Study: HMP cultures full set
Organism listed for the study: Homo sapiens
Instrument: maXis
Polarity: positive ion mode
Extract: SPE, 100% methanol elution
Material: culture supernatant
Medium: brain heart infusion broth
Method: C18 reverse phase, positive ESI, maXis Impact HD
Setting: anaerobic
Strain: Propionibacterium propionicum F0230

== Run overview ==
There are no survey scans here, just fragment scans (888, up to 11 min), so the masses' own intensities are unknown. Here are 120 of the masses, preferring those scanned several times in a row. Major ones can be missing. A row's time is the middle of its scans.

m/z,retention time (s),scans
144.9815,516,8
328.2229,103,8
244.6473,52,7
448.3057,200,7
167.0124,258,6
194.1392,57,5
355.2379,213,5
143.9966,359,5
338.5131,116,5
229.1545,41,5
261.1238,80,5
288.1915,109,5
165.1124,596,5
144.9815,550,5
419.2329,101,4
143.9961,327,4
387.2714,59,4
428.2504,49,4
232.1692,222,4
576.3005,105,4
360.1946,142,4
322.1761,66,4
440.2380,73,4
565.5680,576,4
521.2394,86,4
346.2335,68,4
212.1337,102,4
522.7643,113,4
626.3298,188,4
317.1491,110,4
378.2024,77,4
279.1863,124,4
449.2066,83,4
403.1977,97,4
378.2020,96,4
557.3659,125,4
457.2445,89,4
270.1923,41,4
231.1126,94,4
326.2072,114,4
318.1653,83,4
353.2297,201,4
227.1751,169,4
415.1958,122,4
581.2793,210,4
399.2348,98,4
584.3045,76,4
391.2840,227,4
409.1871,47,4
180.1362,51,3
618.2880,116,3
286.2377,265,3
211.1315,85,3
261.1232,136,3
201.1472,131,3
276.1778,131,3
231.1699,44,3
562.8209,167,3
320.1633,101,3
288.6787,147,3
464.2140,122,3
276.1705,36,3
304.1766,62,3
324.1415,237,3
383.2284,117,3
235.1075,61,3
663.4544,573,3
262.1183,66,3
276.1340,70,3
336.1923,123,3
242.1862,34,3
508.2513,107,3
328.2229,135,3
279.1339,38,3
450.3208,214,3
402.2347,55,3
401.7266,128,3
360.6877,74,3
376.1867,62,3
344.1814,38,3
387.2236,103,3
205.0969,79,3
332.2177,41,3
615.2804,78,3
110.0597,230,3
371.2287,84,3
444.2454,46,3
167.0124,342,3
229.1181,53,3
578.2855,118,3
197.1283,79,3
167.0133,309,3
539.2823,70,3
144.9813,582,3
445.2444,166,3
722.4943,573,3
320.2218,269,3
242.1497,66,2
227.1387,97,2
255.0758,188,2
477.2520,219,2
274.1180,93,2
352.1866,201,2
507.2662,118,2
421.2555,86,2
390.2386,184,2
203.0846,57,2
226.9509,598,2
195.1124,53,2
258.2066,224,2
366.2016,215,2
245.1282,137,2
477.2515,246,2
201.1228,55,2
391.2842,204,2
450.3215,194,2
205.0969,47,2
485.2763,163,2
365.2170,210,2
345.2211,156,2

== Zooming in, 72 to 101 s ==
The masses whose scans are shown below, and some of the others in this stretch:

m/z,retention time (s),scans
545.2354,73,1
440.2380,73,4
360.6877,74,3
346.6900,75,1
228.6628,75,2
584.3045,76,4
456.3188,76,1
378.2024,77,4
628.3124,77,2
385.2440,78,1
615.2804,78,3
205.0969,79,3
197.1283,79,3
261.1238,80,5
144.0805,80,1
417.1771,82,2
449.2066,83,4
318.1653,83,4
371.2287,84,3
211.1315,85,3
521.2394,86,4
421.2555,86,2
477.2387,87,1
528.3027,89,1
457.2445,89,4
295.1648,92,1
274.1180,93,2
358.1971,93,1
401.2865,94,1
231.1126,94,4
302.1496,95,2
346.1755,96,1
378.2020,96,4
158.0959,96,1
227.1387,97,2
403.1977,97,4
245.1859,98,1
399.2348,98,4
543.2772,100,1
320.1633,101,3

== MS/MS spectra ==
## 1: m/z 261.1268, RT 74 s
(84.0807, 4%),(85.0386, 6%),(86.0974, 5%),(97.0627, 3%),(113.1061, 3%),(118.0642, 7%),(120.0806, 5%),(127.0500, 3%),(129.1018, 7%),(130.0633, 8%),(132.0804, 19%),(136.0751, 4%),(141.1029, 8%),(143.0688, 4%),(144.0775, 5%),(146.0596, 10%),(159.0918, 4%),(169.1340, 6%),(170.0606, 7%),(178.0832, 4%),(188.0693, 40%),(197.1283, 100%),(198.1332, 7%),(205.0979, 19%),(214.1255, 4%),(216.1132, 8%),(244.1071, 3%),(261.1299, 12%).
C11H21N2O3S+; most likely C11H20N2O3S as [M+H]+. No structure assigned. Likely class: Carboxylic acids and derivatives. This scan alone may not settle the call.
Peak formulas, by exact mass:
- 85.0386 C3H5N2O+
- 118.0642 C8H8N+
- 129.1018 C6H13N2O+
- 132.0804 C9H10N+
- 143.0688 C7H11O3+
- 146.0596 C9H8NO+
- 169.1340 C9H17N2O+ loss of C2H4O2S
- 197.1283 C10H17N2O2+ loss of CH4OS

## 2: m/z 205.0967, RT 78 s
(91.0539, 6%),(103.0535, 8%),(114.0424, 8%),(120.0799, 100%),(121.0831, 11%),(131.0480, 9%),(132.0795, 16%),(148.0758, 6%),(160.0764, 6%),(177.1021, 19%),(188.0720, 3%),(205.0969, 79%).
[M+H]+ of C11H12N2O2; a weak lead is O=C1CNC(=O)C(Cc2ccccc2)N1 or something close to it.
Peak formulas, by exact mass:
- 91.0539 C7H7+
- 103.0535 C8H7+
- 131.0480 C9H7O+ loss of C2H6N2O
- 132.0795 C9H10N+ loss of C2H3NO2
- 148.0758 C9H10NO+ loss of C2H3NO
- 177.1021 C10H13N2O+ loss of CO
- 205.0969 precursor

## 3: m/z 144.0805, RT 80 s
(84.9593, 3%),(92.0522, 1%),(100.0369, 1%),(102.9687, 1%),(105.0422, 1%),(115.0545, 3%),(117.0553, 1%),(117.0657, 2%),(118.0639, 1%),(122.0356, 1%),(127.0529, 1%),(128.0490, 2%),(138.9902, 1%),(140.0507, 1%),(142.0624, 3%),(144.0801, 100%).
Composition C10H10N+; not identified further.

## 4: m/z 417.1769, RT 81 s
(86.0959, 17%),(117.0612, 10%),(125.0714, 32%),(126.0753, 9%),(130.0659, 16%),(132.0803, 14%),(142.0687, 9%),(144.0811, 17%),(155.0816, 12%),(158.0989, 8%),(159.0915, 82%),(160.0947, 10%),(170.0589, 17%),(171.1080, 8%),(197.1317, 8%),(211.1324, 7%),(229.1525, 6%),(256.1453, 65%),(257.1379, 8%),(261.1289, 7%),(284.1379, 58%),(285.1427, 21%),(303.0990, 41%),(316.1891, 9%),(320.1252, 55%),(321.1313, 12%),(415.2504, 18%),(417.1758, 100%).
Likely O=C(O)CC(NC(=O)C(Cc1c[nH]c2ccccc12)NC(=O)C1CCCN1)C(=O)O or a close isomer (C20H24N4O6, [M+H]+).
Peak formulas, by exact mass:
- 86.0959 C5H12N+
- 125.0714 C6H9N2O+
- 132.0803 C9H10N+
- 144.0811 C10H10N+
- 155.0816 C7H11N2O2+
- 159.0915 C10H11N2+
- 170.0589 C11H8NO+
- 197.1317 C15H17+
- 211.1324 C12H19O3+
- 256.1453 C17H20O2+•
- 284.1379 C16H18N3O2+
- 303.0990 C18H13N3O2+•
- 316.1891 C17H24N4O2+•
- 417.1758 precursor

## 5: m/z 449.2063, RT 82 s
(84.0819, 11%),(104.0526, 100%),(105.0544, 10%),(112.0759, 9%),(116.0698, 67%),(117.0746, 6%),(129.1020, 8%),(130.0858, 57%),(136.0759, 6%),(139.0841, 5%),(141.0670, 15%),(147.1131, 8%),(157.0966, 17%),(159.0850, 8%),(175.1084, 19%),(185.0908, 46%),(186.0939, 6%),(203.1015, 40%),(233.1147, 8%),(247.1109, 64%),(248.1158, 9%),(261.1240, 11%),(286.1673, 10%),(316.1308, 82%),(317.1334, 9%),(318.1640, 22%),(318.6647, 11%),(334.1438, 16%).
Likely CSCCC(NC(=O)C(NC(=O)C(N)C(C)O)C(C)O)C(=O)N1CCCC1C(=O)O or a close isomer (C18H32N4O7S, [M+H]+). Likely class: Carboxylic acids and derivatives.
Peak formulas, by exact mass:
- 104.0526 C4H10NS+
- 112.0759 C6H10NO+
- 116.0698 C5H10NO2+
- 129.1020 C6H13N2O+
- 130.0858 C6H12NO2+
- 136.0759 C8H10NO+
- 147.1131 C6H15N2O2+
- 157.0966 C7H13N2O2+
- 185.0908 C8H13N2O3+
- 203.1015 C8H15N2O4+
- 247.1109 C10H19N2O3S+
- 286.1673 C17H22N2O2+•
- 316.1308 C13H22N3O4S+
- 318.1640 C13H24N3O6+

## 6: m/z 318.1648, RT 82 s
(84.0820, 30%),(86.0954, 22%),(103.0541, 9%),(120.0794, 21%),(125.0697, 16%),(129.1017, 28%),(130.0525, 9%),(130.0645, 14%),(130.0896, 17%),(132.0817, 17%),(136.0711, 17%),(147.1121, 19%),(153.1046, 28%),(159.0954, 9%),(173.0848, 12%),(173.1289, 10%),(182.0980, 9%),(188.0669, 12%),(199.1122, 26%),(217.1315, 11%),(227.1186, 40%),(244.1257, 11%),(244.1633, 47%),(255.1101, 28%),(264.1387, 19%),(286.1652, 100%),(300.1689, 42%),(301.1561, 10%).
Best ion formula, uncertain: C13H24N3O6+. This scan alone may not settle the call.

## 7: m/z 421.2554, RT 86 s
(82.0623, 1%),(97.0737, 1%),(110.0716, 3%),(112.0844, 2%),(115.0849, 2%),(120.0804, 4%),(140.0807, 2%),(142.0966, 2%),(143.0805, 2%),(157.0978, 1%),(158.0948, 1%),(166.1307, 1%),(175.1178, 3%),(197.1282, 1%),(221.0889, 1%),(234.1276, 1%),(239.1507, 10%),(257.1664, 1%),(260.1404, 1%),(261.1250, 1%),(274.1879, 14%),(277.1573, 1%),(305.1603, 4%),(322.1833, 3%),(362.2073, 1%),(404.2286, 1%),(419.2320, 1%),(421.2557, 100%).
Low-mass fragments fit 143.0805 C6H11N2O2+, 142.0966 C6H12N3O+, 140.0807 C6H10N3O+. Tentative formulas, best first: C20H33N6O4+, score 0.10.

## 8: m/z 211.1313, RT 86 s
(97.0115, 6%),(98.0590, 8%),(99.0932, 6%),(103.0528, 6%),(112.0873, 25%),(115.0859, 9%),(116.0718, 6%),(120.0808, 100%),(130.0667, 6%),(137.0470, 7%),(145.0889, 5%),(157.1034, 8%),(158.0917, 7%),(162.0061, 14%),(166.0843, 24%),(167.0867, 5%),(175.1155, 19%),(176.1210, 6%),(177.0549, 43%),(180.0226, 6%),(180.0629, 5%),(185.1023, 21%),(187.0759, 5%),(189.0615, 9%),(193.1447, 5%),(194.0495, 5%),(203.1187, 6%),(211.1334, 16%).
Low-mass fragments fit 158.0917 C6H12N3O2+.

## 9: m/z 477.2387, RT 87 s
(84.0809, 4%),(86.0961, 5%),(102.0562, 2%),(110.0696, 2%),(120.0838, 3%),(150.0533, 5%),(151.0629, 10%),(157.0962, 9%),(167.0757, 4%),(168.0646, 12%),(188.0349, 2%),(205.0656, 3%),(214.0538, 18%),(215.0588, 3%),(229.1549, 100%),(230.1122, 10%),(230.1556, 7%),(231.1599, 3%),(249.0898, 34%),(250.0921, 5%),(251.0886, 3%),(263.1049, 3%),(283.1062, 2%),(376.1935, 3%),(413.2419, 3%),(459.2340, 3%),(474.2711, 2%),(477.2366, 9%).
C20H37N4O7S+; most likely C20H36N4O7S as [M+H]+. No structure assigned.

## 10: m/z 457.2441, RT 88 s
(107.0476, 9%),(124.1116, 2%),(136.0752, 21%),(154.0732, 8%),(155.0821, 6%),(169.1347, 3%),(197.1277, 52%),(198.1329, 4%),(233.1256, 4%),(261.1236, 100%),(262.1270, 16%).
[M+H]+ of C24H32N4O5; a weak lead is Mabetailiamide, CC(C)C1NC(=O)C2CCCN2C(=O)C(Cc2ccc(O)cc2)NC(=O)C2CCCN2C1=O or something close to it. Likely class: Carboxylic acids and derivatives.
Peak formulas, by exact mass:
- 136.0752 C8H10NO+
- 197.1277 C10H17N2O2+
- 261.1236 C14H17N2O3+

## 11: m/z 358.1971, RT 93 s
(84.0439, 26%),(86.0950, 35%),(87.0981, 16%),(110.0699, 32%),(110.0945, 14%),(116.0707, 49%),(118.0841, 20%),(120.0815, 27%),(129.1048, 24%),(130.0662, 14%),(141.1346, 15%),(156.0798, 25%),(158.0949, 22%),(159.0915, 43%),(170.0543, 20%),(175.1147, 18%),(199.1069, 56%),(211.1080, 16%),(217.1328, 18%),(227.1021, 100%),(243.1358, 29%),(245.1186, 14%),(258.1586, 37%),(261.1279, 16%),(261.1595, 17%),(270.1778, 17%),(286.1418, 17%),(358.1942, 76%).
Best ion formula, uncertain: C16H28N3O6+.
Peak formulas, by exact mass:
- 84.0439 C4H6NO+
- 110.0699 C5H8N3+
- 116.0707 C5H10NO2+
- 156.0798 C11H10N+
- 159.0915 C10H11N2+
- 199.1069 C9H15N2O3+
- 211.1080 C10H15N2O3+
- 217.1328 C13H17N2O+
- 227.1021 C10H15N2O4+
- 243.1358 C14H17N3O+•
- 258.1586 C15H20N3O+
- 261.1595 C15H21N2O2+
- 358.1942 precursor

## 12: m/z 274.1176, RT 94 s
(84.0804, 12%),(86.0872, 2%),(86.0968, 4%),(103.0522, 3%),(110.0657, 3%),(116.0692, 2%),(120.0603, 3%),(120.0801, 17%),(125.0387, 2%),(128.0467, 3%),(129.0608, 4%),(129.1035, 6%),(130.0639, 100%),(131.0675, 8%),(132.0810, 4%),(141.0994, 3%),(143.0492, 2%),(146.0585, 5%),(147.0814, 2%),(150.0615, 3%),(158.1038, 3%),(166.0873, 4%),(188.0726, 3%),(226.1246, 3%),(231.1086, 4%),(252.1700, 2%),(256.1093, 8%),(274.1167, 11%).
C14H16N3O3+; most likely C14H15N3O3 as [M+H]+. No structure assigned. This scan alone may not settle the call.
Peak formulas, by exact mass:
- 84.0804 C5H10N+
- 130.0639 C9H8N+
- 274.1167 precursor

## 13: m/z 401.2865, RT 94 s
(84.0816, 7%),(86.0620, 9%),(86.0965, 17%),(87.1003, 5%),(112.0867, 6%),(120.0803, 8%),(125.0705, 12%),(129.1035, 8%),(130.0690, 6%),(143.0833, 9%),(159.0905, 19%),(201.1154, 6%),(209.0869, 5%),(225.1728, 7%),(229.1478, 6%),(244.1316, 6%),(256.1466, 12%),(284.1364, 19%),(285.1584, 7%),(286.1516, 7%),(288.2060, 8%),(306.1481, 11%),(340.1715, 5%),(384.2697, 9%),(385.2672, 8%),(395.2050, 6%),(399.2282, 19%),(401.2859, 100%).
Composition C18H37N6O4+; not identified further. This scan alone may not settle the call.

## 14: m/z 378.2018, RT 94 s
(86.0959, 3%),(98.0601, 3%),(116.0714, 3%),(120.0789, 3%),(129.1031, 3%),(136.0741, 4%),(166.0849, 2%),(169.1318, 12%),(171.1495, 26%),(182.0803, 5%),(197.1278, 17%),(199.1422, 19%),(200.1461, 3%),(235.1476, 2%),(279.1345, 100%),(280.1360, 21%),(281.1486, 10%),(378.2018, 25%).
Best ion formula, uncertain: C19H28N3O5+. This scan alone may not settle the call.

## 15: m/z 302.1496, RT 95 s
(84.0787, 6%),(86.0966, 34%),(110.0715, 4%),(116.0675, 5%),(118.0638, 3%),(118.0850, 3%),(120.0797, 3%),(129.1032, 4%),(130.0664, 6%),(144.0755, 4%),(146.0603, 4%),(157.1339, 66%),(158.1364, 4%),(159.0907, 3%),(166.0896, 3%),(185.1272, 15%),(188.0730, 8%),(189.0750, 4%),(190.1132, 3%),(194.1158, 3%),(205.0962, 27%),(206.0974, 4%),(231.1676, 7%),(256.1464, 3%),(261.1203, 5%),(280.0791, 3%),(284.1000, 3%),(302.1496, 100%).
Best ion formula, uncertain: C16H20N3O3+. This scan alone may not settle the call.

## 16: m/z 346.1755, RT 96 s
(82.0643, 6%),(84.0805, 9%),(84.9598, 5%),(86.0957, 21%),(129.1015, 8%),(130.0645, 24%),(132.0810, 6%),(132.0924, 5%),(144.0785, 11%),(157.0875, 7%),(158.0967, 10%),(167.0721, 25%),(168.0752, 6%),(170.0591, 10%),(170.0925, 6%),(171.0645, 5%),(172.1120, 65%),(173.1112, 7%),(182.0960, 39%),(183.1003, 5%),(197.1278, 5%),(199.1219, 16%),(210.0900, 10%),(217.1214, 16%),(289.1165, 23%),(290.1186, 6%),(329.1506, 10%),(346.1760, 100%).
C18H24N3O4+; most likely C18H23N3O4 as [M+H]+. No structure assigned.
Peak formulas, by exact mass:
- 82.0643 C5H8N+
- 84.0805 C5H10N+
- 86.0957 C5H12N+
- 129.1015 C6H13N2O+
- 130.0645 C9H8N+
- 132.0810 C9H10N+
- 157.0875 C11H11N+•
- 158.0967 C11H12N+
- 167.0721 C12H9N+•
- 170.0591 C11H8NO+
- 170.0925 C7H12N3O2+
- 172.1120 C12H14N+
- 182.0960 C13H12N+
- 197.1278 C10H17N2O2+
- 199.1219 C13H15N2+
- 210.0900 C14H12NO+
- 217.1214 C14H17O2+
- 289.1165 C15H17N2O4+ loss of C3H7N
- 346.1760 precursor

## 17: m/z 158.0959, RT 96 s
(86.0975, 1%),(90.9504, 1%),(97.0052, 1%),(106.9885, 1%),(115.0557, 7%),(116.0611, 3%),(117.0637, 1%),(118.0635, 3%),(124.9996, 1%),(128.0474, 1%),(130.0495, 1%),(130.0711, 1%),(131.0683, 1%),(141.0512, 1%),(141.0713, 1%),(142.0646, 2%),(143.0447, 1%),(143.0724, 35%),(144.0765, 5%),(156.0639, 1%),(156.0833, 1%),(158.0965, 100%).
C11H12N+; most likely C11H11N as [M+H]+. No structure assigned. This scan alone may not settle the call.
Peak formulas, by exact mass:
- 142.0646 C10H8N+ loss of CH4
- 143.0724 C10H9N+•
- 158.0965 precursor

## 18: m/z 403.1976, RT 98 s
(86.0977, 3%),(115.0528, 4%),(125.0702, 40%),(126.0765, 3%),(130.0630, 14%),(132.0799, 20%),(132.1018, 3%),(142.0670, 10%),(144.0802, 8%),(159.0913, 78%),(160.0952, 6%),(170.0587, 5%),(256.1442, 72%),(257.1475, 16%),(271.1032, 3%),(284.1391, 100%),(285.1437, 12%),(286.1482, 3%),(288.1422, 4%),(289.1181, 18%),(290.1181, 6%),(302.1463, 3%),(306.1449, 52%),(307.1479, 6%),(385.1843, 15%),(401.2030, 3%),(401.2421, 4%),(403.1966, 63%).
[M+H]+ of C20H26N4O5; a weak lead is CC(O)C(NC(=O)C(Cc1c[nH]c2ccccc12)NC(=O)C1CCCN1)C(=O)O or something close to it. Likely class: Carboxylic acids and derivatives.
Peak formulas, by exact mass:
- 125.0702 C6H9N2O+
- 132.0799 C9H10N+
- 144.0802 C10H10N+
- 159.0913 C10H11N2+
- 170.0587 C11H8NO+
- 256.1442 C15H18N3O+
- 284.1391 C16H18N3O2+
- 289.1181 C15H17N2O4+
- 385.1843 C20H25N4O4+ loss of H2O
- 403.1966 precursor

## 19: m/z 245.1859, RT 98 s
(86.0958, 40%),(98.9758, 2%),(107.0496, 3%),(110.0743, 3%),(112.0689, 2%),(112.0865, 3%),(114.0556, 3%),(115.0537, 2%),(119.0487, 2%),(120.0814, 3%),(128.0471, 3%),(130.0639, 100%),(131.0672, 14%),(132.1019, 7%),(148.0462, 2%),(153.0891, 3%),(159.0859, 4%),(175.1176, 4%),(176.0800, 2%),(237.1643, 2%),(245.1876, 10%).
C12H25N2O3+; most likely C12H24N2O3 as [M+H]+. No structure assigned. This scan alone may not settle the call.
Chance of each structure for C12H24N2O3 [M+H]+:
- Leucylleucine, CC(C)CC(N)C(=O)NC(CC(C)C)C(=O)O, p=0.22
- H-Leu-Ile-OH, CCC(C)C(NC(=O)C(N)CC(C)C)C(=O)O, p=0.09
- H-Ile-Leu-OH, CCC(C)C(N)C(=O)NC(CC(C)C)C(=O)O, p=0.03
- none of these, p=0.66
Peak formulas, by exact mass:
- 86.0958 C5H12N+
- 130.0639 C9H8N+
- 132.1019 C6H14NO2+
- 245.1876 precursor

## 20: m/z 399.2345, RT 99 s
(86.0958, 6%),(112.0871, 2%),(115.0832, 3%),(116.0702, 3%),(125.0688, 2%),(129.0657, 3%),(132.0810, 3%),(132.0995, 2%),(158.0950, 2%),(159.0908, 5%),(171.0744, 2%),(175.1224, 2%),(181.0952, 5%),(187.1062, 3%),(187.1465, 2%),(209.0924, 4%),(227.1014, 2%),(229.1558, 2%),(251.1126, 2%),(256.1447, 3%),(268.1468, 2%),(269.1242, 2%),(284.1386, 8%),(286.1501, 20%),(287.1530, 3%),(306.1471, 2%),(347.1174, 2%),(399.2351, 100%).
C17H31N6O5+; most likely C17H30N6O5 as [M+H]+. No structure assigned.
Peak formulas, by exact mass:
- 86.0958 C5H12N+
- 112.0871 C5H10N3+
- 116.0702 C5H10NO2+
- 129.0657 C5H9N2O2+
- 132.0810 C9H10N+
- 158.0950 C11H12N+
- 159.0908 C10H11N2+
- 175.1224 C11H15N2+
- 181.0952 C7H11N5O+•
- 209.0924 C10H13N2O3+
- 227.1014 C10H15N2O4+
- 229.1558 C14H19N3+•
- 251.1126 C11H15N4O3+
- 256.1447 C15H18N3O+
- 269.1242 C11H17N4O4+
- 284.1386 C16H18N3O2+
- 286.1501 C11H20N5O4+
- 399.2351 precursor

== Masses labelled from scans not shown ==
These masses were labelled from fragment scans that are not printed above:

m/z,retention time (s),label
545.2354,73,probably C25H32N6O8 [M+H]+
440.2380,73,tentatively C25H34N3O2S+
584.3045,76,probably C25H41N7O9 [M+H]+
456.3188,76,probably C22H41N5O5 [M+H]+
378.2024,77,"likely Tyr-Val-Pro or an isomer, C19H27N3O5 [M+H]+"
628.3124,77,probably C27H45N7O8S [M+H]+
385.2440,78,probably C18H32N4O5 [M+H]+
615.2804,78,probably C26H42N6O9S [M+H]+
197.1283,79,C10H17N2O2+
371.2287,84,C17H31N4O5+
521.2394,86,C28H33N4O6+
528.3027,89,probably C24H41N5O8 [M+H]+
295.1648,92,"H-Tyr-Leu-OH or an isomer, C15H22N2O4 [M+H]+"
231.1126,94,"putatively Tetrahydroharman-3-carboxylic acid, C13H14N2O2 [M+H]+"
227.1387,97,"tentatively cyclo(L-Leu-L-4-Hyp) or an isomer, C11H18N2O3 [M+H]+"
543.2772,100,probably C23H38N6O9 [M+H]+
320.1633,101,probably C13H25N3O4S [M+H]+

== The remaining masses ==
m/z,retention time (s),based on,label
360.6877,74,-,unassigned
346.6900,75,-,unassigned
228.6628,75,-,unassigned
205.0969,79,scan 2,"tentatively O=C1CNC(=O)C(Cc2ccccc2)N1 or an isomer, C11H12N2O2 [M+H]+"
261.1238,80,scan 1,probably C11H20N2O3S [M+H]+
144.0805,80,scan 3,probably C10H10N+
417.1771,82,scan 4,"likely O=C(O)CC(NC(=O)C(Cc1c[nH]c2ccccc12)NC(=O)C1CCCN1)C(=O)O or an isomer, C20H24N4O6 [M+H]+"
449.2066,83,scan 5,"likely CSCCC(NC(=O)C(NC(=O)C(N)C(C)O)C(C)O)C(=O)N1CCCC1C(=O)O or an isomer, C18H32N4O7S [M+H]+"
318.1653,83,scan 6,tentatively C13H24N3O6+
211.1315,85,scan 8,unassigned
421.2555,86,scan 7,unassigned
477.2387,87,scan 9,probably C20H36N4O7S [M+H]+
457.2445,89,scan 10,"tentatively Mabetailiamide or an isomer, C24H32N4O5 [M+H]+"
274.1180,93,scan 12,probably C14H15N3O3 [M+H]+
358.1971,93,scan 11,tentatively C16H28N3O6+
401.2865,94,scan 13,probably C18H37N6O4+
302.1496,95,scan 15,tentatively C16H20N3O3+
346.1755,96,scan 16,probably C18H23N3O4 [M+H]+
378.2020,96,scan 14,tentatively C19H28N3O5+
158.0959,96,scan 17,probably C11H11N [M+H]+
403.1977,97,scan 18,"tentatively CC(O)C(NC(=O)C(Cc1c[nH]c2ccccc12)NC(=O)C1CCCN1)C(=O)O or an isomer, C20H26N4O5 [M+H]+"
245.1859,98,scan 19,probably C12H24N2O3 [M+H]+
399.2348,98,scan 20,probably C17H30N6O5 [M+H]+